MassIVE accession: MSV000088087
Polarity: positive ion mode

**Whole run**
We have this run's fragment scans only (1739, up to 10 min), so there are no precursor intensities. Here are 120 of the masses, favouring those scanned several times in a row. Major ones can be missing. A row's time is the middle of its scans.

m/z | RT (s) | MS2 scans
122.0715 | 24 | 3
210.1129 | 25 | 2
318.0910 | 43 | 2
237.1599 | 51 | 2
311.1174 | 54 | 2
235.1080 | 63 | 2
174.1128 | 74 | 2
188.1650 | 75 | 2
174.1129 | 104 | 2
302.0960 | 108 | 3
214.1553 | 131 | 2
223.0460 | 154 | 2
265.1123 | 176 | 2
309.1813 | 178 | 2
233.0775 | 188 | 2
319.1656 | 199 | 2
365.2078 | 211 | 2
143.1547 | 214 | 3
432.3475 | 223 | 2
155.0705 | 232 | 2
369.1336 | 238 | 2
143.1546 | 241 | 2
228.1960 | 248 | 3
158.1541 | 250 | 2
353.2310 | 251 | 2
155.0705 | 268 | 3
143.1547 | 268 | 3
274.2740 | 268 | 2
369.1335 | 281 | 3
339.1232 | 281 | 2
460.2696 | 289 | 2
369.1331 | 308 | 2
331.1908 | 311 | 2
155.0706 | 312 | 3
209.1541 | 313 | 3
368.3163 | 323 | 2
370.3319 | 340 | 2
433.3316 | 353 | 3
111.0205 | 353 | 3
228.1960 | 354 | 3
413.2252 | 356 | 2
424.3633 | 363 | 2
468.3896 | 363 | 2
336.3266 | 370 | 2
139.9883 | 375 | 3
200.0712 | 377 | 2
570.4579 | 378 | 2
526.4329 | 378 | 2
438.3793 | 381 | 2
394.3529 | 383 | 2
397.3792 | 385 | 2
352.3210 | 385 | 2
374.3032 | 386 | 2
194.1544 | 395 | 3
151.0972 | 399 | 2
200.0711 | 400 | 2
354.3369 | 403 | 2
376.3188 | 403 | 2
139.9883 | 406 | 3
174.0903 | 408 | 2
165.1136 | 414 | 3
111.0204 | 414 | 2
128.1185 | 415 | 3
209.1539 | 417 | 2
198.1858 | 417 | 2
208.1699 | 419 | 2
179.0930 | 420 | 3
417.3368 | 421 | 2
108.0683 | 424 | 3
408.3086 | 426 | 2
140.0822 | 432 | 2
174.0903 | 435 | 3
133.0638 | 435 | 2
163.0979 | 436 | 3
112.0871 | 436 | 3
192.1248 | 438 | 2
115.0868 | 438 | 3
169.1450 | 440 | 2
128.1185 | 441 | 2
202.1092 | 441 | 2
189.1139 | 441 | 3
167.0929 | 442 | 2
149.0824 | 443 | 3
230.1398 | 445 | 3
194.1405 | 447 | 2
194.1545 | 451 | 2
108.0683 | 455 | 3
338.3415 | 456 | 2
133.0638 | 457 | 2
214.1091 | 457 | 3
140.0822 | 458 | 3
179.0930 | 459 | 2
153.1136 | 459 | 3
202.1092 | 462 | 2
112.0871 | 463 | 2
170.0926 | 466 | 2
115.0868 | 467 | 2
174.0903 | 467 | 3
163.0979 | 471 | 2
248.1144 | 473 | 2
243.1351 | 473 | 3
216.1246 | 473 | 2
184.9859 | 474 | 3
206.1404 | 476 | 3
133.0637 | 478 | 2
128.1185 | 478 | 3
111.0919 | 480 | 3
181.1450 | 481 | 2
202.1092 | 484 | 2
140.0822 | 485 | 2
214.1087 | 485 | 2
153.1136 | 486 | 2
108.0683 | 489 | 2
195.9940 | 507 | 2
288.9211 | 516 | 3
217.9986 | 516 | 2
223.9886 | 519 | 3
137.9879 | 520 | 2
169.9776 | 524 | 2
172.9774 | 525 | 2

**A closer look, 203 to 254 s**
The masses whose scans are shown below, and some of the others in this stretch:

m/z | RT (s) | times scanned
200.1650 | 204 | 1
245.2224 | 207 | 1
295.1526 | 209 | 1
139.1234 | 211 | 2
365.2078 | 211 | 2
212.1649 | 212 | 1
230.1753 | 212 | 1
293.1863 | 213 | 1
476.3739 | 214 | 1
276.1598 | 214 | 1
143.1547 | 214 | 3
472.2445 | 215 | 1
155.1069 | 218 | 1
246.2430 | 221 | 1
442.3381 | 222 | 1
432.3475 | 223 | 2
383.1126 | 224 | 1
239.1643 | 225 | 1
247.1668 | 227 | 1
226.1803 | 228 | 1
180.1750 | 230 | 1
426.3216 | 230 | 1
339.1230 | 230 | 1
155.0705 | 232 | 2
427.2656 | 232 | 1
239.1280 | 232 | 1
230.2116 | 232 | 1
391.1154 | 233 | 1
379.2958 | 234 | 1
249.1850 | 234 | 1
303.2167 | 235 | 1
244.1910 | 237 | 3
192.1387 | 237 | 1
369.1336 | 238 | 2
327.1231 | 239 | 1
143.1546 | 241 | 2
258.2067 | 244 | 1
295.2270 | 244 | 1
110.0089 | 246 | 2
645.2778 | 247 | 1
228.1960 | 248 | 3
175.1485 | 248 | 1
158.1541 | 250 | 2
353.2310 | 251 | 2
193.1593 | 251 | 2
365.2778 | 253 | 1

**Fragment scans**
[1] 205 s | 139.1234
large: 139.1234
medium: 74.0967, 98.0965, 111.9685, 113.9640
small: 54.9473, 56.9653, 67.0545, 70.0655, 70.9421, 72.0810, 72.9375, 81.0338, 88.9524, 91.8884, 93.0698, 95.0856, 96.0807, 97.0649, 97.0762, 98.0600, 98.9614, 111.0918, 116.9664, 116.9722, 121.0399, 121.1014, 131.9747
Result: Mass differences fit C2H4 to 111.0918. Best ion formula, uncertain: C8H15N2+. The call may need more than this one scan.

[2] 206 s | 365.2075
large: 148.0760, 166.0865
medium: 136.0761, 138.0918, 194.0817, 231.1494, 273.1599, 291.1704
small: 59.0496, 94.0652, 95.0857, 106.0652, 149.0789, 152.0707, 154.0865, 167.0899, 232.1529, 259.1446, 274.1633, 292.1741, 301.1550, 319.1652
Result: Best ion formula, uncertain: C19H29N2O5+. Estimated probability 0.75.

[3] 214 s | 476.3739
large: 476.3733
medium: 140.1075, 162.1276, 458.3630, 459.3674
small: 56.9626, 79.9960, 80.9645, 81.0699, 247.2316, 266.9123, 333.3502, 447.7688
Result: Mass differences fit H2O to 458.3630. Assigned product ions: 458.3630 C29H48NO3+, 162.1276 C11H16N+, 140.1075 C8H14NO+, 81.0699 C6H9+. Best ion formula, uncertain: C29H50NO4+.

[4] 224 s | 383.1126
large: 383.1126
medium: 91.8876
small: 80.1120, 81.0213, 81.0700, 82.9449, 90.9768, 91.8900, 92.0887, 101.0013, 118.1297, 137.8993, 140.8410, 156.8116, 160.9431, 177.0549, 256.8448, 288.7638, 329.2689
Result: Best ion formula, uncertain: C21H19O7+. A better scan would help confirm this.

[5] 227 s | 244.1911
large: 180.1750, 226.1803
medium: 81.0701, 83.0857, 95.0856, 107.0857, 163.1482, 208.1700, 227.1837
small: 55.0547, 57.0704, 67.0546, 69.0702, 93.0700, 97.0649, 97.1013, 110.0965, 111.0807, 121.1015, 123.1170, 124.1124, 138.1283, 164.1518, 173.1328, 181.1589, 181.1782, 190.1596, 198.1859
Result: Assigned product ions: 226.1803 C13H24NO2+, 180.1750 C12H22N+. C13H26NO3+; most likely C13H25NO3 as [M+H]+. No structure assigned. Estimated probability 0.98. Class: Fatty Acyls.
Ranked candidates for C13H25NO3 [M+H]+: 13-amino-13-oxotridecanoic acid, NC(=O)CCCCCCCCCCCC(=O)O (in silico) (0.21); none of these (0.79)

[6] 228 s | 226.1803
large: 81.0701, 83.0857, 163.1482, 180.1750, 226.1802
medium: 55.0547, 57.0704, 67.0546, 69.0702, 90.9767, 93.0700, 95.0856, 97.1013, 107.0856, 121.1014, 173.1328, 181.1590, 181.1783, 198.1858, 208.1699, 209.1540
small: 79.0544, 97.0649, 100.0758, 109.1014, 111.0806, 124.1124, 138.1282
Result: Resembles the [M+H-H2O]+ spectrum of FA 13:1;O2 (m/z 227.1642); the precursor differs by +HN -O. That gives C13H24NO2+. Most simply O replaced by NH (such as acid to amide), position undetermined. The link is tentative.

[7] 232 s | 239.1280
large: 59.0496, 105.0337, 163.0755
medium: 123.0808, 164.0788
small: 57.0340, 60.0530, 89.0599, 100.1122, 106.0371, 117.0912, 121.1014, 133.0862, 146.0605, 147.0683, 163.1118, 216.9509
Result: Peaks explained: 163.0755 C10H11O2+, 105.0337 C7H5O+. C13H19O4+; most likely C13H18O4 as [M+H]+. No structure assigned. Estimated probability 0.96.
Ranked candidates for C13H18O4 [M+H]+: 2-[2-(2-methoxyethoxy)ethoxy]-1-phenylethanone, COCCOCCOCC(=O)c1ccccc1 (0.14); 1-(2-hydroxypropoxy)propan-2-yl benzoate, CC(O)COCC(C)OC(=O)c1ccccc1 (0.09); none of these (0.77)

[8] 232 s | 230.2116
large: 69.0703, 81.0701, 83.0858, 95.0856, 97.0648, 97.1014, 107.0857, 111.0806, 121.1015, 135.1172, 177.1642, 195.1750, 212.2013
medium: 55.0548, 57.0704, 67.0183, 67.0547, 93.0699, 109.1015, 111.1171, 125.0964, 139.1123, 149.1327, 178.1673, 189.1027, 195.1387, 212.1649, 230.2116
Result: Fragment formulas: 195.1750 C13H23O+, 177.1642 C13H21+, 69.0703 C5H9+. The ion is C13H28NO2+. Estimated probability 0.99. Class: Fatty Acyls.

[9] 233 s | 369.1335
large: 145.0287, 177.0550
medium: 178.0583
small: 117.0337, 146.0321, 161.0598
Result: [M+H]+ of curcumin (C21H20O6); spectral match. COc1cc(C=CC(=O)CC(=O)C=Cc2ccc(O)c(OC)c2)ccc1O. (Phenylpropanoids and polyketides > Diarylheptanoids)

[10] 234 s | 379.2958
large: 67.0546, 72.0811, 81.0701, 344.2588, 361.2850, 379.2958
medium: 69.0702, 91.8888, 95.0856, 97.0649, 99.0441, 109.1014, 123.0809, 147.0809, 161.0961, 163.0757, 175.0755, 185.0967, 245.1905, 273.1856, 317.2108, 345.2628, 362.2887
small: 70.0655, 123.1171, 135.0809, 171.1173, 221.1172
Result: Assigned product ions: 361.2850 C22H37N2O2+, 344.2588 C22H34NO2+, 72.0811 C4H10N+. C22H39N2O3+; most likely C22H38N2O3 as [M+H]+. No structure assigned. Estimated probability 0.85.

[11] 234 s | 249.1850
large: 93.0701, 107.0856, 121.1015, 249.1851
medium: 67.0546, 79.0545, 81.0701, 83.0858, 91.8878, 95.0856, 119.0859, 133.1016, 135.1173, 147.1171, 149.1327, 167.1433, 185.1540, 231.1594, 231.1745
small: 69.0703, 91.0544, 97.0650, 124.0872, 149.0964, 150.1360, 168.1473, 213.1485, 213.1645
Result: Assigned product ions: 121.1015 C9H13+, 107.0856 C8H11+. The ion is C16H25O2+. Estimated probability 0.99.

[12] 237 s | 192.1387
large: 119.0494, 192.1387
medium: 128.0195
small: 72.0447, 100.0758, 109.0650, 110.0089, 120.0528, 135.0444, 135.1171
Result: Fragment formulas: 119.0494 C8H7O+, 100.0758 C5H10NO+. The ion is C12H18NO+. Estimated probability 1.00. Class: Benzene and substituted derivatives.

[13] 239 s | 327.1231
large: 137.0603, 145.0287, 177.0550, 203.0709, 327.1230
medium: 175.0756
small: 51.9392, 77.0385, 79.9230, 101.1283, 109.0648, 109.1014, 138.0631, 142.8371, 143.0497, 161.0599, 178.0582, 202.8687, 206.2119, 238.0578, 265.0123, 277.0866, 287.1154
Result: Assigned ions: 203.0709 C12H11O3+, 177.0550 C10H9O3+, 175.0756 C11H11O2+, 145.0287 C9H5O2+, 137.0603 C8H9O2+, 109.1014 C8H13+. [M+H]+ of C19H18O5; best candidate, uncertain: 1,5-Bis(4-hydroxy-3-methoxyphenyl)-1,4-pentadien-3-one, COc1cc(C=CC(=O)C=Cc2ccc(O)c(OC)c2)ccc1O. Estimated probability 0.59. Class: Cinnamic acids and derivatives.
Ranked candidates for C19H18O5 [M+H]+: 1,5-Bis(4-hydroxy-3-methoxyphenyl)-1,4-pentadien-3-one, COc1cc(C=CC(=O)C=Cc2ccc(O)c(OC)c2)ccc1O (0.59); 1,5-bis(2-hydroxy-5-methoxyphenyl)penta-1,4-dien-3-one, COc1ccc(O)c(C=CC(=O)C=Cc2cc(OC)ccc2O)c1 (0.09); none of these (0.32)

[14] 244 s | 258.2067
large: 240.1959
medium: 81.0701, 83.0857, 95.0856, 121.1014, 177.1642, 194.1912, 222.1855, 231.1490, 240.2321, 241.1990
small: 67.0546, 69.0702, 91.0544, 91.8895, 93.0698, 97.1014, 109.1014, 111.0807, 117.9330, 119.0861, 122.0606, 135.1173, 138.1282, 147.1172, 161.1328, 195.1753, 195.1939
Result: C14H28NO3+; most likely C14H27NO3 as [M+H]+. No structure assigned. Estimated probability 0.95. Class: Fatty Acyls.
Ranked candidates for C14H27NO3 [M+H]+: 14-amino-14-oxotetradecanoic acid, NC(=O)CCCCCCCCCCCCC(=O)O (in silico) (0.16); none of these (0.84)

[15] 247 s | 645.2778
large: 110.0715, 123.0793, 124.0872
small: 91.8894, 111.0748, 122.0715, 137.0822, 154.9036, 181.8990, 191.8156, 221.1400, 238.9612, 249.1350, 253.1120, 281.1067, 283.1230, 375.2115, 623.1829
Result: Small ions: 124.0872 C6H10N3+, 122.0715 C6H8N3+, 110.0715 C5H8N3+. Possible markers: 110.0715 (histidine immonium). No confident formula. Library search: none.

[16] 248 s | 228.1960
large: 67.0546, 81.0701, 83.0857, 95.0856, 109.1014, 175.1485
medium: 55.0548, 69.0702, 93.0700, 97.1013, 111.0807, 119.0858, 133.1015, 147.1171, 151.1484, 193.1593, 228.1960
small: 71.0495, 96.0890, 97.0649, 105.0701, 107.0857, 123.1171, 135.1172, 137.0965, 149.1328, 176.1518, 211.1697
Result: The ion is C13H26NO2+. Estimated probability 1.00. Class: Fatty Acyls.

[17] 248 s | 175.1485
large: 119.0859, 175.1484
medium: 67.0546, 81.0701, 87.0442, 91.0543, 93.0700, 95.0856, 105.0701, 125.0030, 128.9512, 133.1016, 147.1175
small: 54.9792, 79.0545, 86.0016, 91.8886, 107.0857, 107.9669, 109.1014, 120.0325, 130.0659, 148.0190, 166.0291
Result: Fragments: 133.1016 C10H13+, 119.0859 C9H11+, 105.0701 C8H9+. The ion is C13H19+. Possibly formed in the source. Estimated probability 1.00.

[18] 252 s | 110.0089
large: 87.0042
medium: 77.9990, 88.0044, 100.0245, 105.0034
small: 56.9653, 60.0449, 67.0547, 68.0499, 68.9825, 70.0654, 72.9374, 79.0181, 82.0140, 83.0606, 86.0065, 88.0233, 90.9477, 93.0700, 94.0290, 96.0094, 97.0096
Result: Likely magnesium adduct ion: MgC3H4NO2+. Estimated probability 0.94.

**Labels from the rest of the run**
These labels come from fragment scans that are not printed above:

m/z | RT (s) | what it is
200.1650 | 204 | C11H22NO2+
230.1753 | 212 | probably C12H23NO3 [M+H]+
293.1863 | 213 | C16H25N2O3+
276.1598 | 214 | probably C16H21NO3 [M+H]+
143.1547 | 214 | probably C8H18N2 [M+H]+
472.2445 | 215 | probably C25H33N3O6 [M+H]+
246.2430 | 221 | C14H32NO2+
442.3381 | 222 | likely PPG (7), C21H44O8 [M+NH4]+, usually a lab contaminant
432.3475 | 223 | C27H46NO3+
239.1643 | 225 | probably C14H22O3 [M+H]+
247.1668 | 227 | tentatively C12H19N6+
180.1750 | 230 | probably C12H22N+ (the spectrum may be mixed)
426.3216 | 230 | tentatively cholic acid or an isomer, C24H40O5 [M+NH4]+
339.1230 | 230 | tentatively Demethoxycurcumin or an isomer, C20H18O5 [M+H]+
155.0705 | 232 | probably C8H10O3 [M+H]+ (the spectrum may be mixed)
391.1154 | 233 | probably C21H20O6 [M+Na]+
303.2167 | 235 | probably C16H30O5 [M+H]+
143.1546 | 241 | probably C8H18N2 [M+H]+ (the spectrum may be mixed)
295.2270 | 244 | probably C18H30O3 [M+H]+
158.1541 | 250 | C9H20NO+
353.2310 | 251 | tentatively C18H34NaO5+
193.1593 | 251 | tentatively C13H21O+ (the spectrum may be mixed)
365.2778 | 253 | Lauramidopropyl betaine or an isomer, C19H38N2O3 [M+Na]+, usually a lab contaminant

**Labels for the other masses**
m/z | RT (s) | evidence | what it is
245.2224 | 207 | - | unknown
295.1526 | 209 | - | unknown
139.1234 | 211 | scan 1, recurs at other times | tentatively C8H15N2+ (perhaps background, or a peak's tail)
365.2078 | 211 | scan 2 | tentatively C19H29N2O5+
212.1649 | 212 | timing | probably [M+H-H2O]+ of the molecule that gives 230.1753 (C12H23NO3)
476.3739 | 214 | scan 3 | tentatively C29H50NO4+
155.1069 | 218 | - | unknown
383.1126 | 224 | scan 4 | tentatively C21H19O7+
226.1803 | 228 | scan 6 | C13H24NO2+
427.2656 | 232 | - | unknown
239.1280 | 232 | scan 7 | probably C13H18O4 [M+H]+
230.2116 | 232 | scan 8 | C13H28NO2+
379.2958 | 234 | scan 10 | probably C22H38N2O3 [M+H]+
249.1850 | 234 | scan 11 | C16H25O2+
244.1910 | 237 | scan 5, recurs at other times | probably C13H25NO3 [M+H]+ (perhaps background, or a peak's tail)
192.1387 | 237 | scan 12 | C12H18NO+
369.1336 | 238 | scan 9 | putatively curcumin, C21H20O6 [M+H]+
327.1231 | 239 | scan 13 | tentatively 1,5-Bis(4-hydroxy-3-methoxyphenyl)-1,4-pentadien-3-one, C19H18O5 [M+H]+
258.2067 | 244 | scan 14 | probably C14H27NO3 [M+H]+
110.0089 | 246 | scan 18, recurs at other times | probably a magnesium adduct ion (perhaps background, or a peak's tail)
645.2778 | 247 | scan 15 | unknown
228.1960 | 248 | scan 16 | C13H26NO2+
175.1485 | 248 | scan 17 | C13H19+

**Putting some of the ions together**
- At 212 s, 2 masses probably come from one molecule, C12H23NO3: 230.1753 [M+H]+ and 212.1649 [M+H-H2O]+.